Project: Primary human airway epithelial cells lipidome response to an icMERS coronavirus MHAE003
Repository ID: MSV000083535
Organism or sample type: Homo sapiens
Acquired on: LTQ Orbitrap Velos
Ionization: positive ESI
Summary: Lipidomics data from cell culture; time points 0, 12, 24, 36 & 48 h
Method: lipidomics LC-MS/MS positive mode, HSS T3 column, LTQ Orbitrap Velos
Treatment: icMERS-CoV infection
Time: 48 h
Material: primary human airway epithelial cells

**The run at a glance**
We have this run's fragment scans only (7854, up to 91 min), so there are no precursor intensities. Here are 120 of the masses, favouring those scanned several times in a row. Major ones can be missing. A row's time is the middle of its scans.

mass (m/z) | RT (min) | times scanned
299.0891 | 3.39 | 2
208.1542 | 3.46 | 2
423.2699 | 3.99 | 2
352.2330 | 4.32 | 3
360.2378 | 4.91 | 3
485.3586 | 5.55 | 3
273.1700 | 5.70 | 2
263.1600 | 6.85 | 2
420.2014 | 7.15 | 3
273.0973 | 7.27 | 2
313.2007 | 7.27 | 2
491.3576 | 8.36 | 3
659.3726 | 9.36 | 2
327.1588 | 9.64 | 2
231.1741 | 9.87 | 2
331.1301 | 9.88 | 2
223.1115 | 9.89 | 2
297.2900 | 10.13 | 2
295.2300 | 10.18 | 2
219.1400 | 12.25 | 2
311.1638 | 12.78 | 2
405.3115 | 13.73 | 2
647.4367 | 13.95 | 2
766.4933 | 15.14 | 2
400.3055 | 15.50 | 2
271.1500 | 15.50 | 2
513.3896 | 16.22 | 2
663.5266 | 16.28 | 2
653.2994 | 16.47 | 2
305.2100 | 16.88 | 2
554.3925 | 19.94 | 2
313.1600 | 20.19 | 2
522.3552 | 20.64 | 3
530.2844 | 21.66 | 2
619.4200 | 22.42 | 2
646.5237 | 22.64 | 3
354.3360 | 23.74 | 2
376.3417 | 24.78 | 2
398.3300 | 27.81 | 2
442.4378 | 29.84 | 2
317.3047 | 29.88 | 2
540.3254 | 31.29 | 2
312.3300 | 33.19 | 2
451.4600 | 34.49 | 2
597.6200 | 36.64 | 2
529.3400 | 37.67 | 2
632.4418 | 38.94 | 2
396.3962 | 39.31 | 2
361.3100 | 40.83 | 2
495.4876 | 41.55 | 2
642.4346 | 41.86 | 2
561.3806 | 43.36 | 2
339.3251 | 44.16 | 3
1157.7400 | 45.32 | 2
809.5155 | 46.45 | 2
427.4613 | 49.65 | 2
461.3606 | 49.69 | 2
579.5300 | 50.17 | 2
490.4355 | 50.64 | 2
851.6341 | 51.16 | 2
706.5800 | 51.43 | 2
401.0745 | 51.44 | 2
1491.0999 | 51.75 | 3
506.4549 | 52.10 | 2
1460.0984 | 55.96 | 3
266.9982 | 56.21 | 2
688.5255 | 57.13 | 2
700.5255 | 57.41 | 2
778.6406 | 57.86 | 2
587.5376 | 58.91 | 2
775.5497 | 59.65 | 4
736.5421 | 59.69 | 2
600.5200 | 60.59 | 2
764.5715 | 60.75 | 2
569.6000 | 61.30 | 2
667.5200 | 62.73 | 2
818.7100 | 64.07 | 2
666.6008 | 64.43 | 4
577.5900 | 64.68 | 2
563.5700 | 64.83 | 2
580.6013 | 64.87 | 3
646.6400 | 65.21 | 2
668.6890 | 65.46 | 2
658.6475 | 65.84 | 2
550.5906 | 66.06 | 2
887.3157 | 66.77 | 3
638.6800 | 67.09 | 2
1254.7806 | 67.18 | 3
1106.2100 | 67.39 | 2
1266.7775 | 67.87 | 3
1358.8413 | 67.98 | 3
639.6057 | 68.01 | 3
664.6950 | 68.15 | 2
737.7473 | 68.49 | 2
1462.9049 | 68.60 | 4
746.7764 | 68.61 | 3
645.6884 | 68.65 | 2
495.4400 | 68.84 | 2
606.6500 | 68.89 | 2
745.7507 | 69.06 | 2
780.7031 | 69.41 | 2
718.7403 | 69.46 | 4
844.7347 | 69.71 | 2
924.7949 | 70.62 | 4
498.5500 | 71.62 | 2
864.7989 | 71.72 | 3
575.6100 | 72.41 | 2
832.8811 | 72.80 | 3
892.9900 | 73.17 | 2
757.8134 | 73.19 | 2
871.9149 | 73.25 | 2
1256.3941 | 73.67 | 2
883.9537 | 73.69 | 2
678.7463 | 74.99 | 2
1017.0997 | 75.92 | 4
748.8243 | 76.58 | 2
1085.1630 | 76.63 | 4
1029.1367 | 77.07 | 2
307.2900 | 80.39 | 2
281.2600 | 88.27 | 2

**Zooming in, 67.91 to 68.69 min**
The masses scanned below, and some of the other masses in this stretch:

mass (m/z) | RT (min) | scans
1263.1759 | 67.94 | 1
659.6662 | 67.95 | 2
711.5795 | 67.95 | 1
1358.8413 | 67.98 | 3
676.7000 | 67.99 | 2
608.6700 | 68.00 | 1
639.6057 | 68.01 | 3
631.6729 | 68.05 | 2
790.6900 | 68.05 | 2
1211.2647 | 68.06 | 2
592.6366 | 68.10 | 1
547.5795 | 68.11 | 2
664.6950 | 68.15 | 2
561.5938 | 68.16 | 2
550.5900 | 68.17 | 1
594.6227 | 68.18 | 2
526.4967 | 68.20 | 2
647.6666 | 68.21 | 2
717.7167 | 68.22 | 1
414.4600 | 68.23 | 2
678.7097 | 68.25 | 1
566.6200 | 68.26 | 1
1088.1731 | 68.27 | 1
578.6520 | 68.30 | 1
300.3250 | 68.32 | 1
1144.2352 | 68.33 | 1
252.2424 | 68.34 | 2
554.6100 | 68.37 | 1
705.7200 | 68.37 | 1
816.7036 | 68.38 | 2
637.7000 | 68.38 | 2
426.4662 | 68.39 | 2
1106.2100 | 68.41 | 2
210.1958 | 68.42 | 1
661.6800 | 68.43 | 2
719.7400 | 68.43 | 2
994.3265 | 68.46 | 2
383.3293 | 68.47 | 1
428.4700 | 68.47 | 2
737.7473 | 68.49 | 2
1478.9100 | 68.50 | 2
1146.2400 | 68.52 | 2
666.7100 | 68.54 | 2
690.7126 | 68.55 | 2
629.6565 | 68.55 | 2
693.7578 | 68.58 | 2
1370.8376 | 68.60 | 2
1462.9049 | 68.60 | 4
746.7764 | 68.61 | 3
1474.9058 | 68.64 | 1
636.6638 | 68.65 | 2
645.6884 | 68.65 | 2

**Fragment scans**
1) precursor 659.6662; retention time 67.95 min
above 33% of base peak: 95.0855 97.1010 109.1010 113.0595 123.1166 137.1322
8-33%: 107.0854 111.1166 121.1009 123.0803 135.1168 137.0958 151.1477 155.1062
Ranked ion formulas (unconfirmed): C45H87O2+, score 0.76. Under C45H87O2+: peaks explained: 155.1062 C9H15O2+, 151.1477 C11H19+, 137.1322 C10H17+, 137.0958 C9H13O+, 135.1168 C10H15+, 123.1166 C9H15+, 123.0803 C8H11O+, 121.1009 C9H13+, 113.0595 C6H9O2+, 111.1166 C8H15+, 109.1010 C8H13+, 107.0854 C8H11+, 97.1010 C7H13+, 95.0855 C7H11+.

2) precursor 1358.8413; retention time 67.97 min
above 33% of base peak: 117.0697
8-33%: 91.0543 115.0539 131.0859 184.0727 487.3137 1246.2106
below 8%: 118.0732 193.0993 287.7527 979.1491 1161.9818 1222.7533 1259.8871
Fragments with one fitting formula: 131.0859 C10H11+, 117.0697 C9H9+, 115.0539 C9H7+, 91.0543 C7H7+. Commonly read as 91.0543 (benzyl or tropylium), though other structures fit.

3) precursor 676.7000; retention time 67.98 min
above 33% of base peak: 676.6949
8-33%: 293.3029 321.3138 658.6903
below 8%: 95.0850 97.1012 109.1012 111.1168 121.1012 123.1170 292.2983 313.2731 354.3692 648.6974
Neutral losses: H2O to 658.6903. Fragments with one fitting formula: 123.1170 C9H15+, 121.1012 C9H13+, 111.1168 C8H15+, 109.1012 C8H13+, 97.1012 C7H13+, 95.0850 C7H11+.

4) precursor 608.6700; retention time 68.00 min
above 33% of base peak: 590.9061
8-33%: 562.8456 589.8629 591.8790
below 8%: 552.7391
Best ion formula, uncertain: C41H86NO+. A better scan would help confirm this.

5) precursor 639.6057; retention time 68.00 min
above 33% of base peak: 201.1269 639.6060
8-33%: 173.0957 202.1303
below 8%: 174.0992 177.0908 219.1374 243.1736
Ranked ion formulas (unconfirmed): C44H79O2+, score 0.74. The first would be C44H78O2 as [M+H]+. Under C44H79O2+: fragments: 219.1374 C14H19O2+, 201.1269 C14H17O+, 173.0957 C12H13O+.

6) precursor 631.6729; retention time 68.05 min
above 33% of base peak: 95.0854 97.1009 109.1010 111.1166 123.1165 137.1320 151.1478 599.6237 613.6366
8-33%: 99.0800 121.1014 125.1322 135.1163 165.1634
Ranked ion formulas (unconfirmed): C44H87O+, score 0.31. Fragments with one fitting formula: 165.1634 C12H21+, 151.1478 C11H19+, 137.1320 C10H17+, 135.1163 C10H15+, 125.1322 C9H17+, 123.1165 C9H15+, 121.1014 C9H13+, 111.1166 C8H15+, 109.1010 C8H13+, 97.1009 C7H13+, 95.0854 C7H11+.

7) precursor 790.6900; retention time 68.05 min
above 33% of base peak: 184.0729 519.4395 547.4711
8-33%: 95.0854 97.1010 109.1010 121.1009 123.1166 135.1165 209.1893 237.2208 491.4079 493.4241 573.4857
triacylglycerol; TG 46:3; C49H88O6; [M+NH4]+.
Peak assignments:
- 573.4857 = C37H65O4+
- 547.4711 = C35H63O4+
- 519.4395 = C33H59O4+
- 493.4241 = C31H57O4+
- 491.4079 = C31H55O4+
- 237.2208 = C16H29O+
- 209.1893 = C14H25O+
- 135.1165 = C10H15+
- 123.1166 = C9H15+
- 121.1009 = C9H13+
- 109.1010 = C8H13+
- 97.1010 = C7H13+
- 95.0854 = C7H11+

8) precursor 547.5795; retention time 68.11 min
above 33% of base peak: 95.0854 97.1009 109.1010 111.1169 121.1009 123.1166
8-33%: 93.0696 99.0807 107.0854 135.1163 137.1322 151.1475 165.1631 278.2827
Best ion formula, uncertain: C38H75O+.
Peak assignments:
- 165.1631 = C12H21+
- 151.1475 = C11H19+
- 137.1322 = C10H17+
- 135.1163 = C10H15+
- 123.1166 = C9H15+
- 121.1009 = C9H13+
- 111.1169 = C8H15+
- 109.1010 = C8H13+
- 107.0854 = C8H11+
- 99.0807 = C6H11O+
- 97.1009 = C7H13+
- 95.0854 = C7H11+
- 93.0696 = C7H9+

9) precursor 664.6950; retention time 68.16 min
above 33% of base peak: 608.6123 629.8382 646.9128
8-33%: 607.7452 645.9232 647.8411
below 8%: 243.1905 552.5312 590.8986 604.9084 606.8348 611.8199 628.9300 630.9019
Best ion formula, uncertain: C44H90NO2+. A better scan would help confirm this. Some main peaks are unassigned, so the spectrum may be mixed.

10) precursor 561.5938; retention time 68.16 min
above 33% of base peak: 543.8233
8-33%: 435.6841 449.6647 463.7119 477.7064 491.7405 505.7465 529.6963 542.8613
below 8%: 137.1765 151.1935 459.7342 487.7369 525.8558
Best ion formula, uncertain: C39H77O+. A better scan would help confirm this.

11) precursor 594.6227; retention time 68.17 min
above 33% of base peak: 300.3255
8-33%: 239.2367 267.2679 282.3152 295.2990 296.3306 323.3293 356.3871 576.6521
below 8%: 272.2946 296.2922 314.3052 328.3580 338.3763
Likely inorganic or metal-containing ion. A better scan would help confirm this.

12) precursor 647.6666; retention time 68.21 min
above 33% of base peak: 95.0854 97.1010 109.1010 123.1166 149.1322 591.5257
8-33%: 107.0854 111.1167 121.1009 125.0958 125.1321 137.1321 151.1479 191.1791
C44H87O2+; most likely C44H86O2 as [M+H]+. No structure assigned.
Peak assignments:
- 191.1791 = C14H23+
- 151.1479 = C11H19+
- 149.1322 = C11H17+
- 137.1321 = C10H17+
- 125.1321 = C9H17+
- 125.0958 = C8H13O+
- 123.1166 = C9H15+
- 121.1009 = C9H13+
- 111.1167 = C8H15+
- 109.1010 = C8H13+
- 107.0854 = C8H11+
- 97.1010 = C7H13+
- 95.0854 = C7H11+

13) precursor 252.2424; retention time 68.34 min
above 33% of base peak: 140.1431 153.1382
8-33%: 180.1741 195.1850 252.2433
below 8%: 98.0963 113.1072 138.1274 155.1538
C15H30N3+; most likely C15H29N3 as [M+H]+. No structure assigned.
Peak assignments:
- 252.2433 = C15H30N3+ precursor
- 195.1850 = C12H23N2+
- 180.1741 = C12H22N+
- 155.1538 = C9H19N2+
- 153.1382 = C9H17N2+
- 140.1431 = C9H18N+
- 138.1274 = C9H16N+
- 98.0963 = C6H12N+

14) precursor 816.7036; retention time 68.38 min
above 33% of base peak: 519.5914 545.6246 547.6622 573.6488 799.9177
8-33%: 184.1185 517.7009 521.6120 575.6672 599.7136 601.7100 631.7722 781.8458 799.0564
Best ion formula, uncertain: C51H94NO6+.

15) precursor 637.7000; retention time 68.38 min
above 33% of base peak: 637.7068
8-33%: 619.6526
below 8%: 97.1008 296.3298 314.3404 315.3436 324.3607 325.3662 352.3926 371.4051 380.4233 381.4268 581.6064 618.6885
Fragments with one fitting formula: 97.1008 C7H13+.

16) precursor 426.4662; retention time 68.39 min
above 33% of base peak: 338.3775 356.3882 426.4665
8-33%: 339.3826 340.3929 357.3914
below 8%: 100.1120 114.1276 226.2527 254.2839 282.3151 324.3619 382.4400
Ion formula C28H60NO+; adduct and structure open. Class: Organonitrogen compounds.
Peak assignments:
- 426.4665 = C28H60NO+ precursor
- 356.3882 = C23H50NO+
- 340.3929 = C23H50N+
- 338.3775 = C23H48N+

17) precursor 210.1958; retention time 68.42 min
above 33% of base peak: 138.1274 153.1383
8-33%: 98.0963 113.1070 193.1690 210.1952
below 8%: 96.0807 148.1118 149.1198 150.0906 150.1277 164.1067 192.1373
C12H24N3+; most likely C12H23N3 as [M+H]+. No structure assigned.
Peak assignments:
- 210.1952 = C12H24N3+ precursor
- 193.1690 = C12H21N2+
- 153.1383 = C9H17N2+
- 150.1277 = C10H16N+
- 138.1274 = C9H16N+
- 113.1070 = C6H13N2+
- 98.0963 = C6H12N+
- 96.0807 = C6H10N+

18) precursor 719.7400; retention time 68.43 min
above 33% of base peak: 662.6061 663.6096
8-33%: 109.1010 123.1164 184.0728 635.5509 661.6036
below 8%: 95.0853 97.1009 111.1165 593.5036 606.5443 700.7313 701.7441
Fragments with one fitting formula: 123.1164 C9H15+, 109.1010 C8H13+, 97.1009 C7H13+, 95.0853 C7H11+.

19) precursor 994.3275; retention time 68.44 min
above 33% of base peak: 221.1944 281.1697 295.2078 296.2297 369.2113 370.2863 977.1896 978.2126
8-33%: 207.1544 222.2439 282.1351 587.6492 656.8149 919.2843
Likely siloxane background ion. A better scan would help confirm this.

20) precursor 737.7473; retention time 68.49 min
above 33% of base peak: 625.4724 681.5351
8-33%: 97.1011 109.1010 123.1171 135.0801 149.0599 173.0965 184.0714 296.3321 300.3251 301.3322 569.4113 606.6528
Fragments with one fitting formula: 123.1171 C9H15+, 109.1010 C8H13+, 97.1011 C7H13+.

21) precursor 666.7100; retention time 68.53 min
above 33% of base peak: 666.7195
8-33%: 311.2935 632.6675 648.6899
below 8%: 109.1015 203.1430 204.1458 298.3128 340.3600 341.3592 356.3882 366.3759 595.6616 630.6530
Fragments with one fitting formula: 109.1015 C8H13+.

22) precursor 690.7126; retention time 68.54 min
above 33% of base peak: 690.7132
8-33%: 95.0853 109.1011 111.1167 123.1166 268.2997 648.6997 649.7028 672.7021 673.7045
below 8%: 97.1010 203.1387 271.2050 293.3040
Neutral losses: H2O to 672.7021. Fragments with one fitting formula: 123.1166 C9H15+, 111.1167 C8H15+, 109.1011 C8H13+, 97.1010 C7H13+, 95.0853 C7H11+.

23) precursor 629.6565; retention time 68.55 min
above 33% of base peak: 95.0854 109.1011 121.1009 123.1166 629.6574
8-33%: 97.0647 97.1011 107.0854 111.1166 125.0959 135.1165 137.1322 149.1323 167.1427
Best ion formula, uncertain: C44H85O+.
Peak assignments:
- 629.6574 = C44H85O+ precursor
- 167.1427 = C11H19O+
- 149.1323 = C11H17+
- 137.1322 = C10H17+
- 135.1165 = C10H15+
- 125.0959 = C8H13O+
- 123.1166 = C9H15+
- 121.1009 = C9H13+
- 111.1166 = C8H15+
- 109.1011 = C8H13+
- 107.0854 = C8H11+
- 97.1011 = C7H13+
- 97.0647 = C6H9O+
- 95.0854 = C7H11+

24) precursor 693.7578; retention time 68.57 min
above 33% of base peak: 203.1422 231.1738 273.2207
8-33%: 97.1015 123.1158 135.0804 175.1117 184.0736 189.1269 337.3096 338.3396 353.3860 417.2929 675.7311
Ranked ion formulas (unconfirmed): C46H97N2O+, score 0.35. Fragments with one fitting formula: 135.0804 C9H11O+, 123.1158 C9H15+, 97.1015 C7H13+.

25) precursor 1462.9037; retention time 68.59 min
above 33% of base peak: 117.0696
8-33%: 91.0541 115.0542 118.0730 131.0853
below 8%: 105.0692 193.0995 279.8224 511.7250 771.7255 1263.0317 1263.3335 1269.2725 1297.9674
Fragments with one fitting formula: 131.0853 C10H11+, 117.0696 C9H9+, 115.0542 C9H7+, 91.0541 C7H7+. Commonly read as 91.0541 (benzyl or tropylium), though other structures fit.

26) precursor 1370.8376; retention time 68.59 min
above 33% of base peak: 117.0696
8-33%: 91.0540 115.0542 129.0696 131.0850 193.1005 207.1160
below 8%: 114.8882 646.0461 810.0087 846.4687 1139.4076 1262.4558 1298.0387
Fragments with one fitting formula: 131.0850 C10H11+, 129.0696 C10H9+, 117.0696 C9H9+, 115.0542 C9H7+, 91.0540 C7H7+. Commonly read as 91.0540 (benzyl or tropylium), though other structures fit.

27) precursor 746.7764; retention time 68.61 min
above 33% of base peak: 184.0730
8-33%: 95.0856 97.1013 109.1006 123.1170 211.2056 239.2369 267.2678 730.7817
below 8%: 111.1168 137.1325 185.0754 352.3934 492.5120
Fragments with one fitting formula: 123.1170 C9H15+, 111.1168 C8H15+, 109.1006 C8H13+, 97.1013 C7H13+, 95.0856 C7H11+.

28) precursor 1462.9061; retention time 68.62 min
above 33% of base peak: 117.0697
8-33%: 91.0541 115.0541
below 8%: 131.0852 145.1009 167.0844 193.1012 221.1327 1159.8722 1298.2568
Fragments with one fitting formula: 131.0852 C10H11+, 117.0697 C9H9+, 115.0541 C9H7+, 91.0541 C7H7+. Commonly read as 91.0541 (benzyl or tropylium), though other structures fit.

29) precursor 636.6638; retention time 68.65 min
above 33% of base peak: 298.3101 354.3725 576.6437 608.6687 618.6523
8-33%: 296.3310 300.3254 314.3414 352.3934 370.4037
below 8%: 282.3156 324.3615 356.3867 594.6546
C42H86NO2+; most likely C42H85NO2 as [M+H]+. No structure assigned.
Peak assignments:
- 618.6523 = C42H84NO+
- 608.6687 = C41H86NO+
- 594.6546 = C40H84NO+
- 576.6437 = C40H82N+
- 370.4037 = C24H52NO+
- 356.3867 = C23H50NO+
- 354.3725 = C23H48NO+
- 352.3934 = C24H50N+
- 324.3615 = C22H46N+
- 314.3414 = C20H44NO+
- 300.3254 = C19H42NO+
- 298.3101 = C19H40NO+
- 296.3310 = C20H42N+
- 282.3156 = C19H40N+

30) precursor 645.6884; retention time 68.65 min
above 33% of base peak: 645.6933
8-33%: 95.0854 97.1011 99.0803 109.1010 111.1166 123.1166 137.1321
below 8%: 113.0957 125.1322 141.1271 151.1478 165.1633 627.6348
Best ion formula, uncertain: C45H89O+.
Peak assignments:
- 645.6933 = C45H89O+ precursor
- 165.1633 = C12H21+
- 151.1478 = C11H19+
- 141.1271 = C9H17O+
- 137.1321 = C10H17+
- 125.1322 = C9H17+
- 123.1166 = C9H15+
- 113.0957 = C7H13O+
- 111.1166 = C8H15+
- 109.1010 = C8H13+
- 99.0803 = C6H11O+
- 97.1011 = C7H13+
- 95.0854 = C7H11+

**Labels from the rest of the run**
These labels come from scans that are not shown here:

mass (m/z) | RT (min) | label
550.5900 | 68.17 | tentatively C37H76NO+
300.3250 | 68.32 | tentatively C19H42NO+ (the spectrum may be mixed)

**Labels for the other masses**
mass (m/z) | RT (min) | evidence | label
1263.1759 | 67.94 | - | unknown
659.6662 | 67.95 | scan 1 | unknown
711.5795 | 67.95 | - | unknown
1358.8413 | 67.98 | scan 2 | unknown
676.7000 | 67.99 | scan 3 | unknown
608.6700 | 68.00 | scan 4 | tentatively C41H86NO+
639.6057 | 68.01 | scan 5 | unknown
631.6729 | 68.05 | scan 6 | unknown
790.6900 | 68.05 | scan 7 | TG 46:3, C49H88O6 [M+NH4]+
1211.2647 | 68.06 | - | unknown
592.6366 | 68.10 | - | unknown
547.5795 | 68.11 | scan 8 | tentatively C38H75O+
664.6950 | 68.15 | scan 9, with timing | probably [M+NH4]+ of the molecule that gives 647.6666 (C44H86O2)
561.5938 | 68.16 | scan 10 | tentatively C39H77O+
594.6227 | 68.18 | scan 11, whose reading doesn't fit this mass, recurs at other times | unknown (perhaps background, or a peak's tail)
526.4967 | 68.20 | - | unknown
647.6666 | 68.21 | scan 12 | probably C44H86O2 [M+H]+
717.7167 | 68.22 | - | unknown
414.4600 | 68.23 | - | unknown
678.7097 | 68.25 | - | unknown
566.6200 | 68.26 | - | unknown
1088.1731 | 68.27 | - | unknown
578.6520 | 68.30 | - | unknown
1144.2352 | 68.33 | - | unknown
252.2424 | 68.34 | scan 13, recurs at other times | probably C15H29N3 [M+H]+ (perhaps background, or a peak's tail)
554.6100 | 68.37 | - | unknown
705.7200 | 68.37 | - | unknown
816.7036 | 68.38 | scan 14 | tentatively C51H94NO6+
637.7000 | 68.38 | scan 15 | unknown
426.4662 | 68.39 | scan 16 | C28H60NO+
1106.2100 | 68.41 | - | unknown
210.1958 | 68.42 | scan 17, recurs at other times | probably C12H23N3 [M+H]+ (perhaps background, or a peak's tail)
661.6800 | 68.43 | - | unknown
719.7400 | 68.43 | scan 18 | unknown
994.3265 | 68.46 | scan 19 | probably a siloxane background ion
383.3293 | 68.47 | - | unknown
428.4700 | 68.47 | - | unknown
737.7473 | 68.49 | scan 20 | unknown
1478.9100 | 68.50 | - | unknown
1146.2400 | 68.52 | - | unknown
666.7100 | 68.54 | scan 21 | unknown
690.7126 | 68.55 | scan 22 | unknown
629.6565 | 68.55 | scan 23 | tentatively C44H85O+
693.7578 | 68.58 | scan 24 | unknown
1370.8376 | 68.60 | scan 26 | unknown
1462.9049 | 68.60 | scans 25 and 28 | unknown
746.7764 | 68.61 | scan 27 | unknown
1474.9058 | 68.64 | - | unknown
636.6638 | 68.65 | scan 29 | probably C42H85NO2 [M+H]+
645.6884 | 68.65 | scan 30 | tentatively C45H89O+

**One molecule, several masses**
- At 68.21 min, 2 masses probably come from one molecule, C44H86O2: 647.6666 [M+H]+ and 664.6950 [M+NH4]+.